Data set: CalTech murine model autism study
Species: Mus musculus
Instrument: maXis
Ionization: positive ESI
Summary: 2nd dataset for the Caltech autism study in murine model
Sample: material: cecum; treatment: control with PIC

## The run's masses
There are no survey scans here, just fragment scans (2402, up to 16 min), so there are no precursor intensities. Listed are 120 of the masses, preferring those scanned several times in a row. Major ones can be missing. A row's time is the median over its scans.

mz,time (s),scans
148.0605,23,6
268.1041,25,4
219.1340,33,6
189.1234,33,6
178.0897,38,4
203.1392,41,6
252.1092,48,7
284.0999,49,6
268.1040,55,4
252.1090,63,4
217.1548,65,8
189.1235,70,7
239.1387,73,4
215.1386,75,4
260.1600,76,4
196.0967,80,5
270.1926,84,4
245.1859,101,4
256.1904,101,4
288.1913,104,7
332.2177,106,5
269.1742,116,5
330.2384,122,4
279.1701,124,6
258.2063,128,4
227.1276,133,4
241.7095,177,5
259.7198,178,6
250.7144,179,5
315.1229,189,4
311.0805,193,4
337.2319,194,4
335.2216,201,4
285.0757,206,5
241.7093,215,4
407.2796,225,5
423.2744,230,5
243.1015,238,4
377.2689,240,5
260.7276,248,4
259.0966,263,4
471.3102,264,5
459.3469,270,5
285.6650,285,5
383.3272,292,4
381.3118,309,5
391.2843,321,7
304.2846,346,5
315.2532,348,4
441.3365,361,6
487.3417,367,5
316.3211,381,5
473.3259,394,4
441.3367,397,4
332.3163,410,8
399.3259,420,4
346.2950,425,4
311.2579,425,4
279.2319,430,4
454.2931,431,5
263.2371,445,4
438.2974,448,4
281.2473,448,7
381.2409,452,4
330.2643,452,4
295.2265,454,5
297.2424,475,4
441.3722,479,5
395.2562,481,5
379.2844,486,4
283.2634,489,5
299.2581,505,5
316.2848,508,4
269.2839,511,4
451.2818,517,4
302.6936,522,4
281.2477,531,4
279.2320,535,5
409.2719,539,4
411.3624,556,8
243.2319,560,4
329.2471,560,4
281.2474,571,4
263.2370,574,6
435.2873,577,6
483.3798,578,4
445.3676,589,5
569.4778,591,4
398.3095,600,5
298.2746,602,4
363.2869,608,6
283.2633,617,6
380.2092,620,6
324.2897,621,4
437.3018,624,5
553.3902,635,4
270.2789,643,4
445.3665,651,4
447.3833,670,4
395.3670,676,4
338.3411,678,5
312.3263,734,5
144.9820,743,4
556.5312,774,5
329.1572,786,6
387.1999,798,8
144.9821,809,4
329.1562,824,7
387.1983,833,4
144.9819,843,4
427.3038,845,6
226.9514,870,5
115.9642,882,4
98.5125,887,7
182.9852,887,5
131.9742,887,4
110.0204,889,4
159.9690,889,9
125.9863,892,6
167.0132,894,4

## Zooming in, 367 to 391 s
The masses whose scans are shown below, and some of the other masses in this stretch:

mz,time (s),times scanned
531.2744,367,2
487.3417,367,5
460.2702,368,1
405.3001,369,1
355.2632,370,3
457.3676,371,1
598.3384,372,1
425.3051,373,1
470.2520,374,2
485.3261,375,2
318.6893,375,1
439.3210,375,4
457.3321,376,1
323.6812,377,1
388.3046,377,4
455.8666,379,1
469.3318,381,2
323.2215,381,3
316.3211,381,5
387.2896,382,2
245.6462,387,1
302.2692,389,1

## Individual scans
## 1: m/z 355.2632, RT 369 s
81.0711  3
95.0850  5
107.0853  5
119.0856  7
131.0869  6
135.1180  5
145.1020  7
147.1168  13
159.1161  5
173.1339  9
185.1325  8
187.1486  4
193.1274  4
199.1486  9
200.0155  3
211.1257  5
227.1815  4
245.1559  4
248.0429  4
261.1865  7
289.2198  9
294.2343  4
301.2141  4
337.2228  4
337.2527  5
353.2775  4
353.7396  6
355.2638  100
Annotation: Composition C24H35O2+; not identified further.

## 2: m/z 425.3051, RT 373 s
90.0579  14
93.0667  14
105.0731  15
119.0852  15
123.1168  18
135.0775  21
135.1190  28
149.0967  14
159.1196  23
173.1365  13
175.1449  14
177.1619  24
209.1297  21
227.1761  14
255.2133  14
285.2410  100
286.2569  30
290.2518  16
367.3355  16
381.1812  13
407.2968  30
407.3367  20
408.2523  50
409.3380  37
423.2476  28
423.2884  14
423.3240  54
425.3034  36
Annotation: Ion formula probably C28H41O3+. Much of the strong signal is not assigned to this ion.

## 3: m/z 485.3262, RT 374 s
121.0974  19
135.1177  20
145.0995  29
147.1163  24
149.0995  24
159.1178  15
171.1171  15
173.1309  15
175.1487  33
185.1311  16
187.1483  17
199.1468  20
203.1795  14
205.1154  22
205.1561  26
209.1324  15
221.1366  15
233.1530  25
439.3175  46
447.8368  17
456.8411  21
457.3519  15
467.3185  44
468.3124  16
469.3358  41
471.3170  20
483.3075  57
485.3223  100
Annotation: Composition C30H45O5+; not identified further.

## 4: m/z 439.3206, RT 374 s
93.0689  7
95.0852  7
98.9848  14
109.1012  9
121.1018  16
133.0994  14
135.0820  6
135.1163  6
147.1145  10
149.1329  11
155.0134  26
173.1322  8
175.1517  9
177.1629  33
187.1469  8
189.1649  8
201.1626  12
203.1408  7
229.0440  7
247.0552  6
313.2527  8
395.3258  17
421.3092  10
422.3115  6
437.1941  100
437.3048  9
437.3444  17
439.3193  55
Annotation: Ion formula probably C29H43O3+.

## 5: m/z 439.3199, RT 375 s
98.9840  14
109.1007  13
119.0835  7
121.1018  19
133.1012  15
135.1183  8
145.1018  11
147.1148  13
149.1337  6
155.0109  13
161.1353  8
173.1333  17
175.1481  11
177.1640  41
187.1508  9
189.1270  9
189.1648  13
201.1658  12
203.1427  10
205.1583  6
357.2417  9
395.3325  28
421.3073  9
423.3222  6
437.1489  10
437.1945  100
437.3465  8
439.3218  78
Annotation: Ion formula probably C29H43O3+. Confidence 0.63.
Fragment ions:
109.1007 = C8H13+
121.1018 = C9H13+
133.1012 = C10H13+
145.1018 = C11H13+
149.1337 = C11H17+
173.1333 = C13H17+
175.1481 = C13H19+
177.1640 = C13H21+
189.1270 = C13H17O+
189.1648 = C14H21+
203.1427 = C14H19O+
205.1583 = C14H21O+
357.2417 = C23H33O3+
395.3325 = C28H43O+
421.3073 = C29H41O2+
439.3218 = precursor

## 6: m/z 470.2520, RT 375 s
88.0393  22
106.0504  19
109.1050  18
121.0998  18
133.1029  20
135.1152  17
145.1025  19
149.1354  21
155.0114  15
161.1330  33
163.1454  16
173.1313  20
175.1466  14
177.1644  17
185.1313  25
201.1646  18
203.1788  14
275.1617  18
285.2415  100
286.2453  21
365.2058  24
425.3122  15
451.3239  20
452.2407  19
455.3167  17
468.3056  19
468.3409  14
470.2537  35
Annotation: Tentatively the lipid LPS 14:0 (C20H40NO9P, [M+H]+). This scan alone may not settle the call. Confidence 0.69.
Fragment ions:
88.0393 = C3H6NO2+
106.0504 = C3H8NO3+
145.1025 = C11H13+
161.1330 = C12H17+
173.1313 = C13H17+
175.1466 = C13H19+
177.1644 = C13H21+
185.1313 = C14H17+
201.1646 = C15H21+
203.1788 = C15H23+
285.2415 = C17H33O3+
365.2058 = C17H34O6P+
452.2407 = C20H39NO8P+
470.2537 = precursor

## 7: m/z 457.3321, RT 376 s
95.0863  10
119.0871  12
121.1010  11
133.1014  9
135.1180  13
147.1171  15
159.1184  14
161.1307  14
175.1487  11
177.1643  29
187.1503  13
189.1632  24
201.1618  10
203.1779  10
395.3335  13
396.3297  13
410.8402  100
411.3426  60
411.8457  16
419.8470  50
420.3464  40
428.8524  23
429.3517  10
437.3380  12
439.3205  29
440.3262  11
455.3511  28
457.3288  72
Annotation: Ion formula probably C29H45O4+. Much of the strong signal is not assigned to this ion.

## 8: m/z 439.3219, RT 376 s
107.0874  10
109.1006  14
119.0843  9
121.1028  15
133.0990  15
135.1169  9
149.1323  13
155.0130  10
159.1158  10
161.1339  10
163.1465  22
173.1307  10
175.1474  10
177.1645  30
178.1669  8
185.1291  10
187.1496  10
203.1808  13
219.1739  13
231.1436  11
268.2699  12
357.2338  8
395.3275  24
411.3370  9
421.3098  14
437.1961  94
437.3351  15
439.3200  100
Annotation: Ion formula probably C29H43O3+. This scan alone may not settle the call.

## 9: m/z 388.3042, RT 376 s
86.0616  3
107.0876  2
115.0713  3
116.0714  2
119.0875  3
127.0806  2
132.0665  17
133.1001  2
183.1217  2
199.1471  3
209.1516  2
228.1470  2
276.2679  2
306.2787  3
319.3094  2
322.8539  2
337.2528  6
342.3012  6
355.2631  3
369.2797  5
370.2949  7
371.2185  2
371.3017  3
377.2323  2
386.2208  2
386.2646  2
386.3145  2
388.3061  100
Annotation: Ion formula probably C21H42NO5+. This scan alone may not settle the call.

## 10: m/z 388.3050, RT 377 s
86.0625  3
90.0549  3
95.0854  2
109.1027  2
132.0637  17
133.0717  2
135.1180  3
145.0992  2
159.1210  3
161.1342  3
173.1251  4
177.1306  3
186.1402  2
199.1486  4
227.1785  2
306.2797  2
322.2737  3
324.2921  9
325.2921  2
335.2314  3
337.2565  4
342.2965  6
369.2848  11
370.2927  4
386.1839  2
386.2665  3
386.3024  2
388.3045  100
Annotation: Ion formula probably C21H42NO5+.

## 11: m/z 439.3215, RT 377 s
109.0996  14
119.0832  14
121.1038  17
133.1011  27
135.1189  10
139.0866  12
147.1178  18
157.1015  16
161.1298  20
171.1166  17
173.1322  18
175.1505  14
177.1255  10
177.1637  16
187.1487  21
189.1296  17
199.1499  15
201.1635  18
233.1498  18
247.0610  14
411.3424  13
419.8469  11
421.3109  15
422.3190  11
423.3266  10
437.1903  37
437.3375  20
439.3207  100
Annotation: Ion formula probably C29H43O3+.

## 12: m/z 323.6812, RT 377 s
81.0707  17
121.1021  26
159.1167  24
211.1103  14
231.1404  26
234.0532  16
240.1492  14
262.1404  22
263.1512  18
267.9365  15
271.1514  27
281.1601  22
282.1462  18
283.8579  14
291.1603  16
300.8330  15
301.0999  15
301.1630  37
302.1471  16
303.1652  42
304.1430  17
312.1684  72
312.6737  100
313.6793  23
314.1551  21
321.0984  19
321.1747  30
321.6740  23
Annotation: Fragments with one fitting formula: 121.1021 C9H13+, 81.0707 C6H9+.

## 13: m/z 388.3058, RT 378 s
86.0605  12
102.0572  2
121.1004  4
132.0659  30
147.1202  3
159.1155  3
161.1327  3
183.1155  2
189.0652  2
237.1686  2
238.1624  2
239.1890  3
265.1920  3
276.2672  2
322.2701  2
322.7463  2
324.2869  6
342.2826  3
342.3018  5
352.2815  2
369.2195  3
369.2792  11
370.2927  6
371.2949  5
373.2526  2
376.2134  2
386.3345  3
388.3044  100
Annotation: Ion formula probably C21H42NO5+. Confidence 0.81.
Fragment ions:
86.0605 = C4H8NO+
121.1004 = C9H13+
132.0659 = C5H10NO3+
159.1155 = C12H15+
161.1327 = C12H17+
183.1155 = C14H15+
237.1686 = C11H25O5+
276.2672 = C19H34N+
324.2869 = C20H38NO2+
342.3018 = C20H40NO3+
370.2927 = C21H40NO4+
388.3044 = precursor

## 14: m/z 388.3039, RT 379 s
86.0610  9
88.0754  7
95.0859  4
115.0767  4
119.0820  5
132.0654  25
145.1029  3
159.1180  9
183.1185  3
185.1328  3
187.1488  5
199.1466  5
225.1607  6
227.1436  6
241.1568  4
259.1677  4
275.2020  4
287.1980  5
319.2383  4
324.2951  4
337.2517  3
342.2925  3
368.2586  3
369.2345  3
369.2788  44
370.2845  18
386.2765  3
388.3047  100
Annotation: Ion formula probably C21H42NO5+. This scan alone may not settle the call.

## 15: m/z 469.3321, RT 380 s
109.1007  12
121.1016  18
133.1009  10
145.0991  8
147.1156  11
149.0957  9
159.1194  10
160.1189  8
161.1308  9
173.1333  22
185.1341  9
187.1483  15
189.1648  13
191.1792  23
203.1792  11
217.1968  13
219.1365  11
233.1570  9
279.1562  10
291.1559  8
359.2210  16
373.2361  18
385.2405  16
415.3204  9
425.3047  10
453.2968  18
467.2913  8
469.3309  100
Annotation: Ion formula probably C30H45O4+. Confidence 0.86.
Fragment ions:
109.1007 = C8H13+
121.1016 = C9H13+
133.1009 = C10H13+
147.1156 = C11H15+
149.0957 = C10H13O+
173.1333 = C13H17+
187.1483 = C14H19+
189.1648 = C14H21+
191.1792 = C14H23+
203.1792 = C15H23+
217.1968 = C16H25+
219.1365 = C14H19O2+
359.2210 = C22H31O4+
373.2361 = C23H33O4+
415.3204 = C27H43O3+
425.3047 = C28H41O3+
453.2968 = C29H41O4+
469.3309 = precursor

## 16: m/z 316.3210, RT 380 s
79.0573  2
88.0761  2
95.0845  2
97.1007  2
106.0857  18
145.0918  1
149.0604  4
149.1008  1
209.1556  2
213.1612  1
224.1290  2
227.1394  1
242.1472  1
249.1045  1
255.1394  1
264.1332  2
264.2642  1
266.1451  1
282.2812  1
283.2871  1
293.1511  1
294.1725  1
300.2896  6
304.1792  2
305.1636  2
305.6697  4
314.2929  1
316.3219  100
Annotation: Ion formula probably C19H42NO2+. Confidence 0.87.
Fragment ions:
88.0761 = C4H10NO+
95.0845 = C7H11+
97.1007 = C7H13+
106.0857 = C4H12NO2+
282.2812 = C18H36NO+
300.2896 = C18H38NO2+
316.3219 = precursor
Structure candidates for C19H38O2 [M+NH4]+, most likely first:
25% FA 19:0, CCCCCCCCCCCCCCCCCCC(=O)O
13% Methyl stearate, CCCCCCCCCCCCCCCCCC(=O)OC
62% none of these

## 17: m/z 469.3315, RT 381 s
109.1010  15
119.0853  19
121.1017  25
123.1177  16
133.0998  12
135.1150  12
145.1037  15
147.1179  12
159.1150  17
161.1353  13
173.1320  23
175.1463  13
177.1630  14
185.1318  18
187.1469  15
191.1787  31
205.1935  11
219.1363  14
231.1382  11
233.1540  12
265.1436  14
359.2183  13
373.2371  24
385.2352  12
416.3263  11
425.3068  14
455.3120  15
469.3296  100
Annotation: Ion formula probably C30H45O4+. Confidence 0.86.
Fragment ions:
109.1010 = C8H13+
119.0853 = C9H11+
121.1017 = C9H13+
123.1177 = C9H15+
133.0998 = C10H13+
147.1179 = C11H15+
173.1320 = C13H17+
177.1630 = C13H21+
185.1318 = C14H17+
187.1469 = C14H19+
191.1787 = C14H23+
205.1935 = C15H25+
219.1363 = C14H19O2+
231.1382 = C15H19O2+
233.1540 = C15H21O2+
265.1436 = C15H21O4+
373.2371 = C23H33O4+
385.2352 = C24H33O4+
425.3068 = C28H41O3+
455.3120 = C29H43O4+
469.3296 = precursor

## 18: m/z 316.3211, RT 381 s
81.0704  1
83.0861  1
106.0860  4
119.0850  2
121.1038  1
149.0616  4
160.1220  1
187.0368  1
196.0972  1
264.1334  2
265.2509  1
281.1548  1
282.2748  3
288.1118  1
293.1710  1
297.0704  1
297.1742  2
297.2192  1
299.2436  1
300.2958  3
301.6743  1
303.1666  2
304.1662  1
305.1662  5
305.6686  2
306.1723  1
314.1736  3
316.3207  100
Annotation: Composition C19H42NO2+; not identified further. This scan alone may not settle the call.

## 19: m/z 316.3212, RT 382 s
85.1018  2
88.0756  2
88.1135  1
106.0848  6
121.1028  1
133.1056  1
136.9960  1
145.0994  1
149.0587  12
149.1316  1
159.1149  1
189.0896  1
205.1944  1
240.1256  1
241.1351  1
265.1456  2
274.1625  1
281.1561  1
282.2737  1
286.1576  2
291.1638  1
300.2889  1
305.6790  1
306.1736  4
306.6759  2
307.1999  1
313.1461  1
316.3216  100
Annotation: Ion formula probably C19H42NO2+.

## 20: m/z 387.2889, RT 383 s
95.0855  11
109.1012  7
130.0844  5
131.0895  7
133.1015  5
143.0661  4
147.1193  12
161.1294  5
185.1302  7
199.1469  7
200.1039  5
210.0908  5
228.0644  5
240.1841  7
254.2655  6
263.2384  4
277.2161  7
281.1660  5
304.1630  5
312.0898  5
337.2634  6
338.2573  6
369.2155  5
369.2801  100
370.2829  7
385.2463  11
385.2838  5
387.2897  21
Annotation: Likely formula C25H38O3 ([M+H]+, ion C25H39O3+). Confidence 0.80.
Fragment ions:
95.0855 = C7H11+
109.1012 = C8H13+
133.1015 = C10H13+
199.1469 = C15H19+
263.2384 = C18H31O+
277.2161 = C18H29O2+
369.2801 = C25H37O2+
387.2897 = precursor

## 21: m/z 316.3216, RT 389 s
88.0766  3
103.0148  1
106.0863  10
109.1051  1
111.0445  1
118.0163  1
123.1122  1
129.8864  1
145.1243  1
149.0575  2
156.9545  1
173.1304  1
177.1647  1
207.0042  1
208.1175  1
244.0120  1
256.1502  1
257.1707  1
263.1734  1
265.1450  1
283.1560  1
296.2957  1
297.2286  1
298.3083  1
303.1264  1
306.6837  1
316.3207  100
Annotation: Ion formula probably C19H42NO2+. Confidence 0.87.
Fragment ions:
88.0766 = C4H10NO+
106.0863 = C4H12NO2+
298.3083 = C19H40NO+
316.3207 = precursor
Structure candidates, most likely first:
25% FA 19:0, CCCCCCCCCCCCCCCCCCC(=O)O as [M+NH4]+
12% Methyl stearate, CCCCCCCCCCCCCCCCCC(=O)OC as [M+NH4]+
4% 2-[2-hydroxyethyl(pentadecyl)amino]ethanol, CCCCCCCCCCCCCCCN(CCO)CCO as [M+H]+
59% none of these

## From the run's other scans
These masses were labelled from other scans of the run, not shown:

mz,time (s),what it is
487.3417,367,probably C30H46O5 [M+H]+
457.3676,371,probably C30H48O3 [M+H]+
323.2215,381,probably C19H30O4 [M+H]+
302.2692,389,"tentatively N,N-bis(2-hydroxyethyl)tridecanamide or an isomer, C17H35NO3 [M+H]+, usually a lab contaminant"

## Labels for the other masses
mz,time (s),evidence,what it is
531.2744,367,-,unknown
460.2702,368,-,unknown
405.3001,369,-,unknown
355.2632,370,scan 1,probably C24H35O2+
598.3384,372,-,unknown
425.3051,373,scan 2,tentatively C28H41O3+ (the spectrum may be mixed)
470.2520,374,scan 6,"tentatively LPS 14:0, C20H40NO9P [M+H]+"
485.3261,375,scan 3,probably C30H45O5+
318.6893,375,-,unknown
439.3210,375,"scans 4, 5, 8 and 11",tentatively C29H43O3+
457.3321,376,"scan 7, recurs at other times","tentatively C29H45O4+ (the spectrum may be mixed) (perhaps background, or a peak's tail)"
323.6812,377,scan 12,unknown
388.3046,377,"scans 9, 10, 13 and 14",tentatively C21H42NO5+
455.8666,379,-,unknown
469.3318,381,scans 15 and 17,tentatively C30H45O4+
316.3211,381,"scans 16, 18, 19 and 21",tentatively C19H42NO2+
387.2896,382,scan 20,probably C25H38O3 [M+H]+
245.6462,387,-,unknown